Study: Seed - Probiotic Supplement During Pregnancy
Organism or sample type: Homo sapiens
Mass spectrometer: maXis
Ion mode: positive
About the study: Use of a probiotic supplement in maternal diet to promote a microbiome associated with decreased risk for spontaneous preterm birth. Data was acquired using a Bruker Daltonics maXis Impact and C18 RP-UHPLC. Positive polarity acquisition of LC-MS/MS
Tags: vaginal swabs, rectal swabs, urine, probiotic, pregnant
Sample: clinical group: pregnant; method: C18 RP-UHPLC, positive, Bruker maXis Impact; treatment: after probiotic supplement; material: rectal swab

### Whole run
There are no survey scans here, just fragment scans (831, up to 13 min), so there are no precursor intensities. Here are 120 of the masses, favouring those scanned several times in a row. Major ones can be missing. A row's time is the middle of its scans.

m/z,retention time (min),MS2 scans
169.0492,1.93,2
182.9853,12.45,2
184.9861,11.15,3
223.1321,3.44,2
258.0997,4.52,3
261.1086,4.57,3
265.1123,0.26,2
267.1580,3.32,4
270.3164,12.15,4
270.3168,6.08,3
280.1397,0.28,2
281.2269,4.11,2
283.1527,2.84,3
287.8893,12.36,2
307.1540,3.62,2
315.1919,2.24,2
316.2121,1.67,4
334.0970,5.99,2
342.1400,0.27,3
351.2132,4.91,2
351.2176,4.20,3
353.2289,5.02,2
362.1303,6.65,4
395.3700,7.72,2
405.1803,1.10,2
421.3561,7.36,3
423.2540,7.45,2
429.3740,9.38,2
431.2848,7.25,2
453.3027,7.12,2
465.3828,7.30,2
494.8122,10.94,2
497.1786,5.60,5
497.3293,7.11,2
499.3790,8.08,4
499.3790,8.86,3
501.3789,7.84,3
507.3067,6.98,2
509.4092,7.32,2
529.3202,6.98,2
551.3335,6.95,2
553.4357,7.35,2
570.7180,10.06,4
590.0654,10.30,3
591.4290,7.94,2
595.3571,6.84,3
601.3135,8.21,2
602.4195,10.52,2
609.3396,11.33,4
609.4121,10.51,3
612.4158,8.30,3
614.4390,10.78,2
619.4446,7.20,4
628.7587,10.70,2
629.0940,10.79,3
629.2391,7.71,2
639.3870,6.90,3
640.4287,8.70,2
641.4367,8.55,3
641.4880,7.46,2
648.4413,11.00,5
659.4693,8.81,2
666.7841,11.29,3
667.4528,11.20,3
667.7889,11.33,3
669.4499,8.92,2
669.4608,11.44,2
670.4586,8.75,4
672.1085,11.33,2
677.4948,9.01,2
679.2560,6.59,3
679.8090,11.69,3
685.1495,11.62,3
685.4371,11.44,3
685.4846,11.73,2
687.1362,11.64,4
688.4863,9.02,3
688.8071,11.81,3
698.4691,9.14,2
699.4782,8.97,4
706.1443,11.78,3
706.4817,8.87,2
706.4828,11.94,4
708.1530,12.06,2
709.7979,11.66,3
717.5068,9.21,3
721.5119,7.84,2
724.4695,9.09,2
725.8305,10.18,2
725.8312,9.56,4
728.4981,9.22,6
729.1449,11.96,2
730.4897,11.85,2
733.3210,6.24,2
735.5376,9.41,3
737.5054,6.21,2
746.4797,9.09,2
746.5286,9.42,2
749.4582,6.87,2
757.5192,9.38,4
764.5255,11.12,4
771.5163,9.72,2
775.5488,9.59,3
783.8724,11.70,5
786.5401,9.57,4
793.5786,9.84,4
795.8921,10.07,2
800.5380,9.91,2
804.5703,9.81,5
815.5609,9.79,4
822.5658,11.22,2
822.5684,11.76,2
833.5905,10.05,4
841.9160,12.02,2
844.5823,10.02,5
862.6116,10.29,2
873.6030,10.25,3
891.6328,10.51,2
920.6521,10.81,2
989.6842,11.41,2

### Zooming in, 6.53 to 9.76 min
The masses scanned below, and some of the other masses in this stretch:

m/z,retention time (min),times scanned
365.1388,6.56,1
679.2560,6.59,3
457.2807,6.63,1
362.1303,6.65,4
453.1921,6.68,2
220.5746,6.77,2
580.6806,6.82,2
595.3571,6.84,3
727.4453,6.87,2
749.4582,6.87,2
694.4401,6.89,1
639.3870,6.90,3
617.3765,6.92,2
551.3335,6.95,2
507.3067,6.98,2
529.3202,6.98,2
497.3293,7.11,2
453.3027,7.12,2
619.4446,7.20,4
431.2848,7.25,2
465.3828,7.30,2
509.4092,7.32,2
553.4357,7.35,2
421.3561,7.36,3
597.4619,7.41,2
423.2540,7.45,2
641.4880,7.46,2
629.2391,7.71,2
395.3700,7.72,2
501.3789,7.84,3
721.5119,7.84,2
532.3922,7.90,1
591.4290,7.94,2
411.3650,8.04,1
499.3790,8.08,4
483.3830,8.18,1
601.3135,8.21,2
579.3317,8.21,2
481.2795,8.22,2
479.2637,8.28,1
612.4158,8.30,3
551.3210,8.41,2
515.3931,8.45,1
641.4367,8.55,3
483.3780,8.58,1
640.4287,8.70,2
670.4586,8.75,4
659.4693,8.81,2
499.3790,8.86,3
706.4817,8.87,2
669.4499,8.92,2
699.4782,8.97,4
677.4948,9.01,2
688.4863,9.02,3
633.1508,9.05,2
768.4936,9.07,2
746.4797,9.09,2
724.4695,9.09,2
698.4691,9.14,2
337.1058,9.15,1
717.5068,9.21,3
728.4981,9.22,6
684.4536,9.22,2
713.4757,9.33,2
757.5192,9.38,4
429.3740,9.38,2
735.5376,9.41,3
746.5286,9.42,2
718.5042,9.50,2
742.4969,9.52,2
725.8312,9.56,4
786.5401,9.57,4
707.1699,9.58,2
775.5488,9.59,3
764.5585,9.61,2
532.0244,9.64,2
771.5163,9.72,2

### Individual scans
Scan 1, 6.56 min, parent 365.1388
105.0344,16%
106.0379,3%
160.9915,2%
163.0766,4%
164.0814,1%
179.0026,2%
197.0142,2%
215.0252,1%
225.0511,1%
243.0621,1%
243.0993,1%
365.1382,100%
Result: [M+Na]+ of C20H22O5; best candidate, uncertain: Di(propylene glycol) dibenzoate, CC(COCC(C)OC(=O)c1ccccc1)OC(=O)c1ccccc1. Likely class: Benzene and substituted derivatives.
Peak formulas, by exact mass:
- m/z 105.0344 C7H5O+
- m/z 163.0766 C10H11O2+
- m/z 225.0511 C12H10NaO3+ (C8H12O2 lost)
- m/z 365.1382 C20H22NaO5+ precursor
Ranked candidates for C20H22O5 [M+Na]+:
- Di(propylene glycol) dibenzoate, CC(COCC(C)OC(=O)c1ccccc1)OC(=O)c1ccccc1 55%
- 2-(2-benzoyloxypropoxy)propyl benzoate, CC(COC(=O)c1ccccc1)OCC(C)OC(=O)c1ccccc1 16%
- 2-(1-benzoyloxypropan-2-yloxy)propyl benzoate, CC(COC(=O)c1ccccc1)OC(C)COC(=O)c1ccccc1 7%
- other 22%

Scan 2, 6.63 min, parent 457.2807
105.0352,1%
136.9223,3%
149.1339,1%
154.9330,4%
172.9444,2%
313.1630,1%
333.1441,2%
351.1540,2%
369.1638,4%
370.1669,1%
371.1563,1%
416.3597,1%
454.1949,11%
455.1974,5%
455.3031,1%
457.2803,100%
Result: Best ion formula, uncertain: C22H42NaO8+. This scan alone may not settle the call.

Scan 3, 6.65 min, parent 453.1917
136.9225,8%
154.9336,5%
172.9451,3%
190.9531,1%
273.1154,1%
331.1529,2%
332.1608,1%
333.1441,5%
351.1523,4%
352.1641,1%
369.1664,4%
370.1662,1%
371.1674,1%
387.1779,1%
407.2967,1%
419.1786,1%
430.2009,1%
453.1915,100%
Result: Ion C24H30NaO7+, likely [M+Na]+ of C24H30O7; structure open.

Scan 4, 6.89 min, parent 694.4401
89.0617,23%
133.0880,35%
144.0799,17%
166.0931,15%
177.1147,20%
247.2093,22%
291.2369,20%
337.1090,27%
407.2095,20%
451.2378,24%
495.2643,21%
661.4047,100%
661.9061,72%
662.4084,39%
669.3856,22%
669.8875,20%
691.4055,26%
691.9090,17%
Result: Small ions: 89.0617 C4H9O2+. Possible markers: 89.0617 (polyethylene glycol unit).

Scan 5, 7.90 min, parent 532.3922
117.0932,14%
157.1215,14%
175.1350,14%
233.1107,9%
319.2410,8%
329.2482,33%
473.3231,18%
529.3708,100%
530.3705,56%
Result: Mass differences fit C3H9N to 473.3231. Small ions: 117.0932 C6H13O2+.

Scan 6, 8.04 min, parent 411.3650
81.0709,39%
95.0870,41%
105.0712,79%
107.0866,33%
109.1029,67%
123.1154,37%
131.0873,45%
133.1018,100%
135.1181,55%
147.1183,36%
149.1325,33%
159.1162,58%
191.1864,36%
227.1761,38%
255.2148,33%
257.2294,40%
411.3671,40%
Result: Best ion formula, uncertain: C29H47O+. This scan alone may not settle the call.
Peak formulas, by exact mass:
- m/z 81.0709 C6H9+
- m/z 95.0870 C7H11+
- m/z 105.0712 C8H9+
- m/z 107.0866 C8H11+
- m/z 109.1029 C8H13+
- m/z 123.1154 C9H15+
- m/z 131.0873 C10H11+
- m/z 133.1018 C10H13+
- m/z 135.1181 C10H15+
- m/z 147.1183 C11H15+
- m/z 149.1325 C11H17+
- m/z 159.1162 C12H15+
- m/z 257.2294 C19H29+ (C10H18O lost)
- m/z 411.3671 C29H47O+ precursor

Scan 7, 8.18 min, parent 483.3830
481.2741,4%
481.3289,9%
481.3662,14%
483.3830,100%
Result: Best ion formula, uncertain: C30H52NaO3+.

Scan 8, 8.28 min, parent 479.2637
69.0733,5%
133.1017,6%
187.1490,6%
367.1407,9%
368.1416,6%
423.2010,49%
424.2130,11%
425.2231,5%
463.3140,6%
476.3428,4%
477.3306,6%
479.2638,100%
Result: Ion C24H40NaO8+, likely [M+Na]+ of C24H40O8; structure open. This scan alone may not settle the call.
Peak formulas, by exact mass:
- m/z 133.1017 C10H13+
- m/z 187.1490 C14H19+
- m/z 367.1407 C16H24NaO8+ (C8H16 lost)
- m/z 423.2010 C20H32NaO8+ (C4H8 lost)
- m/z 479.2638 C24H40NaO8+ precursor
Ranked candidates for C24H40O8 [M+Na]+:
- CC(C)(C)OC(=O)CCOCCOCCOCCOCCOCCOCc1ccccc1 34%
- other 66%

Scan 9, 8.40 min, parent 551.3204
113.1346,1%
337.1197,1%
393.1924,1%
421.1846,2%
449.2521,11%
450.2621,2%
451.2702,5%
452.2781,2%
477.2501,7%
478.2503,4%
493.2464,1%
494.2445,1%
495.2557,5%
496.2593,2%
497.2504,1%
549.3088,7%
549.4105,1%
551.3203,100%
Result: Mass differences fit C4H8 to 495.2557. Small ions: 113.1346 C8H17+. Tentative formulas, best first: C28H48NaO9+, score 0.13.

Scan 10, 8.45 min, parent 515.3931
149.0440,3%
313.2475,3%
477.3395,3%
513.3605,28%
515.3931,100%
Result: Best ion formula, uncertain: C33H53O4+. What was isolated is the M+2 isotope of that ion.

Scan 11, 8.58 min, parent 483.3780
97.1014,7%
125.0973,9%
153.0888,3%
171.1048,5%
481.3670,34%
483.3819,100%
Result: Small ions: 97.1014 C7H13+. Tentative formulas, best first: C27H51N2O5+, score 0.15.

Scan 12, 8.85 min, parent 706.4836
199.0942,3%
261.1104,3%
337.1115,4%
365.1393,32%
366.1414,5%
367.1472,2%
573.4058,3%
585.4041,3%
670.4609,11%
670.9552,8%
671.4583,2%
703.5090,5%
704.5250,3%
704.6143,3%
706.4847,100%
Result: Best ion formula, uncertain: C40H69NO7P+. This scan alone may not settle the call.

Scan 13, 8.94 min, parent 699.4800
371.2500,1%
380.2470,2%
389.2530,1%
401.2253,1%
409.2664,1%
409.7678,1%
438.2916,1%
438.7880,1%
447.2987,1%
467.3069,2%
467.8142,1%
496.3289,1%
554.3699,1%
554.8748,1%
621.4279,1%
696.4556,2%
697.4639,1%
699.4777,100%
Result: Best ion formula, uncertain: C40H68NaO8+. This scan alone may not settle the call.

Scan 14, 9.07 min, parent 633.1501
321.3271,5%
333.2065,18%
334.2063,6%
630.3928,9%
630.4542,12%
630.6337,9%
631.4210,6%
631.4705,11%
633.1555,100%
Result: Likely siloxane background ion. This scan alone may not settle the call.

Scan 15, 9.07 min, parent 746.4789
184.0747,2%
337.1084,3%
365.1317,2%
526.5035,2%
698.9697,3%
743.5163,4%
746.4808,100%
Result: Best ion formula, uncertain: C42H69NO8P+.
Peak formulas, by exact mass:
- m/z 526.5035 C36H64NO+
- m/z 746.4808 C42H69NO8P+ precursor

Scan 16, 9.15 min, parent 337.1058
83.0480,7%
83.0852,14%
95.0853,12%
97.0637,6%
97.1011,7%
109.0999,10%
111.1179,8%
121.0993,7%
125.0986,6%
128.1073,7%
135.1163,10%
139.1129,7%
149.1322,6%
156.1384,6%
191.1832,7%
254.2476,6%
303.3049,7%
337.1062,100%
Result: Best ion formula, uncertain: C18H18NaO5+. The call may need more than this one scan.

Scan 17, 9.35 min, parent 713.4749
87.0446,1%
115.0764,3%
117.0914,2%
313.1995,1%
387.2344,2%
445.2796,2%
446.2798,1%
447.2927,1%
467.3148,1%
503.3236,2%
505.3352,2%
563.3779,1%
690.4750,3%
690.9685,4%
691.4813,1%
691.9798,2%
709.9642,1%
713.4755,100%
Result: Small ions: 87.0446 C4H7O2+.

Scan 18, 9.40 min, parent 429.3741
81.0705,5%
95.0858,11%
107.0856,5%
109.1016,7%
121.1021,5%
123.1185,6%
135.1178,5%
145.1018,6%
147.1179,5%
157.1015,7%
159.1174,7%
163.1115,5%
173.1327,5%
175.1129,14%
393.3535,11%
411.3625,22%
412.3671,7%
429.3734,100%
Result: [M+H]+ of C29H48O2; a weak lead is CCC(CCC(C)C1CCC2C3C(=O)C=C4CC(O)CCC4(C)C3CCC12C)C(C)C or something close to it. Likely class: Steroids and steroid derivatives.
Peak formulas, by exact mass:
- m/z 81.0705 C6H9+
- m/z 95.0858 C7H11+
- m/z 107.0856 C8H11+
- m/z 109.1016 C8H13+
- m/z 121.1021 C9H13+
- m/z 123.1185 C9H15+
- m/z 135.1178 C10H15+
- m/z 145.1018 C11H13+
- m/z 147.1179 C11H15+
- m/z 157.1015 C12H13+
- m/z 159.1174 C12H15+
- m/z 163.1115 C11H15O+
- m/z 173.1327 C13H17+
- m/z 175.1129 C12H15O+
- m/z 393.3535 C29H45+ (2 H2O lost)
- m/z 411.3625 C29H47O+ (H2O lost)
- m/z 429.3734 C29H49O2+ precursor
Ranked candidates for C29H48O2 [M+H]+:
- CCC(CCC(C)C1CCC2C3C(=O)C=C4CC(O)CCC4(C)C3CCC12C)C(C)C 24%
- 6alpha-hydroxystigmast-4-en-3-one, CCC(CCC(C)C1CCC2C3CC(O)C4=CC(=O)CCC4(C)C3CCC12C)C(C)C 10%
- CCC(CCC(C)C1CCC2C3C(C=O)=C4CC(O)CCC4(C)C3CCC12C)C(C)C 5%
- other 61%

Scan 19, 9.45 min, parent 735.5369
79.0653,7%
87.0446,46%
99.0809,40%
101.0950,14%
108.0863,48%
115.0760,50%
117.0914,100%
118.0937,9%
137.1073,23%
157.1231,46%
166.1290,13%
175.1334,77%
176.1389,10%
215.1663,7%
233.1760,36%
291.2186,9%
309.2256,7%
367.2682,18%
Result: Small ions: 87.0446 C4H7O2+.

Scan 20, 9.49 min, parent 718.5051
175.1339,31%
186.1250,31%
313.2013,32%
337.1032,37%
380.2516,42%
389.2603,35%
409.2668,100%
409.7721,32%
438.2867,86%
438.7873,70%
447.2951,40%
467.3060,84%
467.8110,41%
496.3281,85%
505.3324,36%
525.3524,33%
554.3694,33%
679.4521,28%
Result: Tentative formulas, best first: C38H73NO9P+, score 0.22.

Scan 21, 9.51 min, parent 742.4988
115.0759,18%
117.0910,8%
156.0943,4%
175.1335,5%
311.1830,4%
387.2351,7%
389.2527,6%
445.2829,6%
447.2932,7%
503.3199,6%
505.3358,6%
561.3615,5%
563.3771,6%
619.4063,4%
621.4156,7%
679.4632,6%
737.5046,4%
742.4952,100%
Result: Tentative formulas, best first: C40H73NO9P+, score 0.13.

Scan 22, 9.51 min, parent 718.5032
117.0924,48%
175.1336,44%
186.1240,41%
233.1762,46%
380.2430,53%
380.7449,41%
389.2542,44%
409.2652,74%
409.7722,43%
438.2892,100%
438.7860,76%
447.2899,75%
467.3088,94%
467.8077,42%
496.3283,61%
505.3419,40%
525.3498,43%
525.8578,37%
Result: Unknown.

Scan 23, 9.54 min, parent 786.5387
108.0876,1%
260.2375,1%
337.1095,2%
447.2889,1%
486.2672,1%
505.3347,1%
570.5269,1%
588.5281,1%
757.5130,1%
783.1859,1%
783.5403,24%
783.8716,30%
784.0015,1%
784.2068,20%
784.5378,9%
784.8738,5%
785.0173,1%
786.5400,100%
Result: Best ion formula, uncertain: C42H77NO10P+. This scan alone may not settle the call.

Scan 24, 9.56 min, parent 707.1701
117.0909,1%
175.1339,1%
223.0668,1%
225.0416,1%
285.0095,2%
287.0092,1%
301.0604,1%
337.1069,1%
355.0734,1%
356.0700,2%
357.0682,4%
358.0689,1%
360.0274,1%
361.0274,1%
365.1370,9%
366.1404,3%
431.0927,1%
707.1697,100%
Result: Likely siloxane background ion. This scan alone may not settle the call.

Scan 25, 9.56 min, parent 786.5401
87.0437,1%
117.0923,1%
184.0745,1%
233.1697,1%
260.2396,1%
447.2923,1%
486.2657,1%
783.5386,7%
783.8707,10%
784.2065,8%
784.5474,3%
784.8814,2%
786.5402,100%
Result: Best ion formula, uncertain: C44H78NNaO7P+. This ion alone may not settle the call.

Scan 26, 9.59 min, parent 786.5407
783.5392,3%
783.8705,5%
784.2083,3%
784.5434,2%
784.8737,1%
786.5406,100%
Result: Best ion formula, uncertain: C44H78NNaO7P+. This ion alone may not settle the call.

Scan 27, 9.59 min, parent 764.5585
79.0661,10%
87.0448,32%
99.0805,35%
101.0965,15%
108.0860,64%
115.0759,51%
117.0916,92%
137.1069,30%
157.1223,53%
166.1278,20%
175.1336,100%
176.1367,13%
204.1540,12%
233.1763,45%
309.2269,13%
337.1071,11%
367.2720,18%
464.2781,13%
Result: Ion C44H79NO7P+, likely [M+H]+ of C44H78NO7P; structure open. This scan alone may not settle the call.
Peak formulas, by exact mass:
- m/z 87.0448 C4H7O2+
- m/z 99.0805 C6H11O+
- m/z 101.0965 C6H13O+
- m/z 115.0759 C6H11O2+
- m/z 117.0916 C6H13O2+
- m/z 157.1223 C9H17O2+
- m/z 175.1336 C9H19O3+
- m/z 233.1763 C12H25O4+
- m/z 464.2781 C22H43NO7P+

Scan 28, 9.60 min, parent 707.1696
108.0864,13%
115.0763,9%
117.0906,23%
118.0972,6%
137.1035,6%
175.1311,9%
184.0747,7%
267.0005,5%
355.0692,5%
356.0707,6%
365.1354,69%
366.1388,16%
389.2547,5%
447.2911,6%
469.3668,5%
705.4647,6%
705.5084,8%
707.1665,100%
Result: Likely siloxane background ion. This scan alone may not settle the call.

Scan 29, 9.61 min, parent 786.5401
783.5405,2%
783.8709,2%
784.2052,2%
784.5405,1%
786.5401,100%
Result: Comes out with scan 27, and together they fit one molecule, C44H78NO7P, as [M+H]+ there and [M+Na]+ here. That would make the ion C44H78NNaO7P+.

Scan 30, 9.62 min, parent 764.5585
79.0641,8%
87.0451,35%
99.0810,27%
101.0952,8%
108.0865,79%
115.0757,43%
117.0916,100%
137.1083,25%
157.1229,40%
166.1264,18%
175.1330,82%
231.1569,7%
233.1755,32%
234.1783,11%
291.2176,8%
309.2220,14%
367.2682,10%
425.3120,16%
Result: Best ion formula, uncertain: C44H79NO7P+. This scan alone may not settle the call.
Peak formulas, by exact mass:
- m/z 87.0451 C4H7O2+
- m/z 99.0810 C6H11O+
- m/z 101.0952 C6H13O+
- m/z 115.0757 C6H11O2+
- m/z 117.0916 C6H13O2+
- m/z 157.1229 C9H17O2+
- m/z 175.1330 C9H19O3+
- m/z 233.1755 C12H25O4+

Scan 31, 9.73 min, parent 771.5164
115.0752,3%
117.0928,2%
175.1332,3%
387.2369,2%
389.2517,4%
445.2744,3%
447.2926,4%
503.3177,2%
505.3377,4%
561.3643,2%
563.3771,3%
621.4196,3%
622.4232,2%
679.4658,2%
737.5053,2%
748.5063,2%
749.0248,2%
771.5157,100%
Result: No confident match or formula.

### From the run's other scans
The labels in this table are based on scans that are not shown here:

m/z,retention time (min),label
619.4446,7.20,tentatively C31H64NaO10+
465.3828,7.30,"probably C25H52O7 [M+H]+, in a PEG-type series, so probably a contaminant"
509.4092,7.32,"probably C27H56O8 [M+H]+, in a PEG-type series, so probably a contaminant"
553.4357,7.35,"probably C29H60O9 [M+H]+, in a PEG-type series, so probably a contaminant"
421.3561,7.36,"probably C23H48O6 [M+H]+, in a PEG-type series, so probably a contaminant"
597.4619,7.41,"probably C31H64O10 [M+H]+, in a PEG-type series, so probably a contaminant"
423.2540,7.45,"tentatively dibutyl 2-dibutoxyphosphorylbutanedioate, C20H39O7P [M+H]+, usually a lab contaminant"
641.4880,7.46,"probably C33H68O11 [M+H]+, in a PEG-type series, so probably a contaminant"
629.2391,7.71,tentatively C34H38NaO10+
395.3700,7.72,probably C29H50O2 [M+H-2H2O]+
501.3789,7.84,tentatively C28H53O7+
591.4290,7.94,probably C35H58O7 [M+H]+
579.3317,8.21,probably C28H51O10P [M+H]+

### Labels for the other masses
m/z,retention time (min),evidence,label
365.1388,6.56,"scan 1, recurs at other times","tentatively Di(propylene glycol) dibenzoate, C20H22O5 [M+Na]+, usually a lab contaminant (perhaps background, or a peak's tail)"
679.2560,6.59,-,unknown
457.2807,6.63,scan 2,tentatively C22H42NaO8+
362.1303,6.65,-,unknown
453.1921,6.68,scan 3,probably C24H30O7 [M+Na]+
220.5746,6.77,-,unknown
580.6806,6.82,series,"likely an ethoxylated polymer, in a series 44.026 Da apart in neutral mass"
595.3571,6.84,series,"likely an ethoxylated polymer, in a series 44.026 Da apart in neutral mass"
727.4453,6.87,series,"likely an ethoxylated polymer, in a series 44.026 Da apart in neutral mass"
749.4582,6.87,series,"likely an ethoxylated polymer, in a series 44.026 Da apart in neutral mass"
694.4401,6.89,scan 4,unknown
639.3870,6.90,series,"likely an ethoxylated polymer, in a series 44.026 Da apart in neutral mass"
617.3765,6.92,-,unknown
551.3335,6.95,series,"likely an ethoxylated polymer, in a series 44.026 Da apart in neutral mass"
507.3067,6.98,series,"likely an ethoxylated polymer, in a series 44.026 Da apart in neutral mass"
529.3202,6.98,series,"likely an ethoxylated polymer, in a series 44.026 Da apart in neutral mass"
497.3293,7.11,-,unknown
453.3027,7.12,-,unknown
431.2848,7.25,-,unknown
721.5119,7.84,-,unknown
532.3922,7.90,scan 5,unknown
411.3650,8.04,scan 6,tentatively C29H47O+
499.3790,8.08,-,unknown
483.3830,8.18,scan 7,tentatively C30H52NaO3+
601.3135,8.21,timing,probably [M+Na]+ of the molecule that gives 579.3317 (C28H51O10P)
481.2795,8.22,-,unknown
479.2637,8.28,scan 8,probably C24H40O8 [M+Na]+
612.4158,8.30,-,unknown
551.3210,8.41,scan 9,unknown
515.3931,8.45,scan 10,perhaps an isotope peak of C33H53O4+
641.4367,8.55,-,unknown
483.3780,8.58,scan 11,unknown
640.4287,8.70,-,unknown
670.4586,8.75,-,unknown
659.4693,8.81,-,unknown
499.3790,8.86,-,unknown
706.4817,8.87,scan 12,tentatively C40H69NO7P+
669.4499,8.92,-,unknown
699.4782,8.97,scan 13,tentatively C40H68NaO8+
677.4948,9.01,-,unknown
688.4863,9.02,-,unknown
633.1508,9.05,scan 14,probably a siloxane background ion
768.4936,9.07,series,"likely an ethoxylated polymer, in a series 44.026 Da apart in neutral mass"
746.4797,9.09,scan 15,"tentatively C42H69NO8P+, in a PEG-type series, so probably a contaminant"
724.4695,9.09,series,"likely an ethoxylated polymer, in a series 44.026 Da apart in neutral mass"
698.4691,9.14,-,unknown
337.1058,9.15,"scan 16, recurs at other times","tentatively C18H18NaO5+ (perhaps background, or a peak's tail)"
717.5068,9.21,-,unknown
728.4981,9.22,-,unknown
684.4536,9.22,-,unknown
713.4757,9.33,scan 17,unknown
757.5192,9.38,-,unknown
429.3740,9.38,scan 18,"tentatively CCC(CCC(C)C1CCC2C3C(=O)C=C4CC(O)CCC4(C)C3CCC12C)C(C)C or an isomer, C29H48O2 [M+H]+"
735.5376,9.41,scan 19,unknown
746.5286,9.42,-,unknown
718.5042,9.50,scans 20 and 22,unknown
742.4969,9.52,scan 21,unknown
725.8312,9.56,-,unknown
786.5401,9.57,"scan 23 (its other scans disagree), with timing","tentatively C42H77NO10P+, though it may just be [M+Na]+ of the molecule that gives 764.5585 (C44H78NO7P)"
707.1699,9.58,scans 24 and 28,probably a siloxane background ion
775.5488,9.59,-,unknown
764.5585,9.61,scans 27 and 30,probably C44H78NO7P [M+H]+
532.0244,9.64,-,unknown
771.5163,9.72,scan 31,unknown

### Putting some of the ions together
- At 8.21 min, 2 masses probably come from one molecule, C28H51O10P: 579.3317 [M+H]+ and 601.3135 [M+Na]+.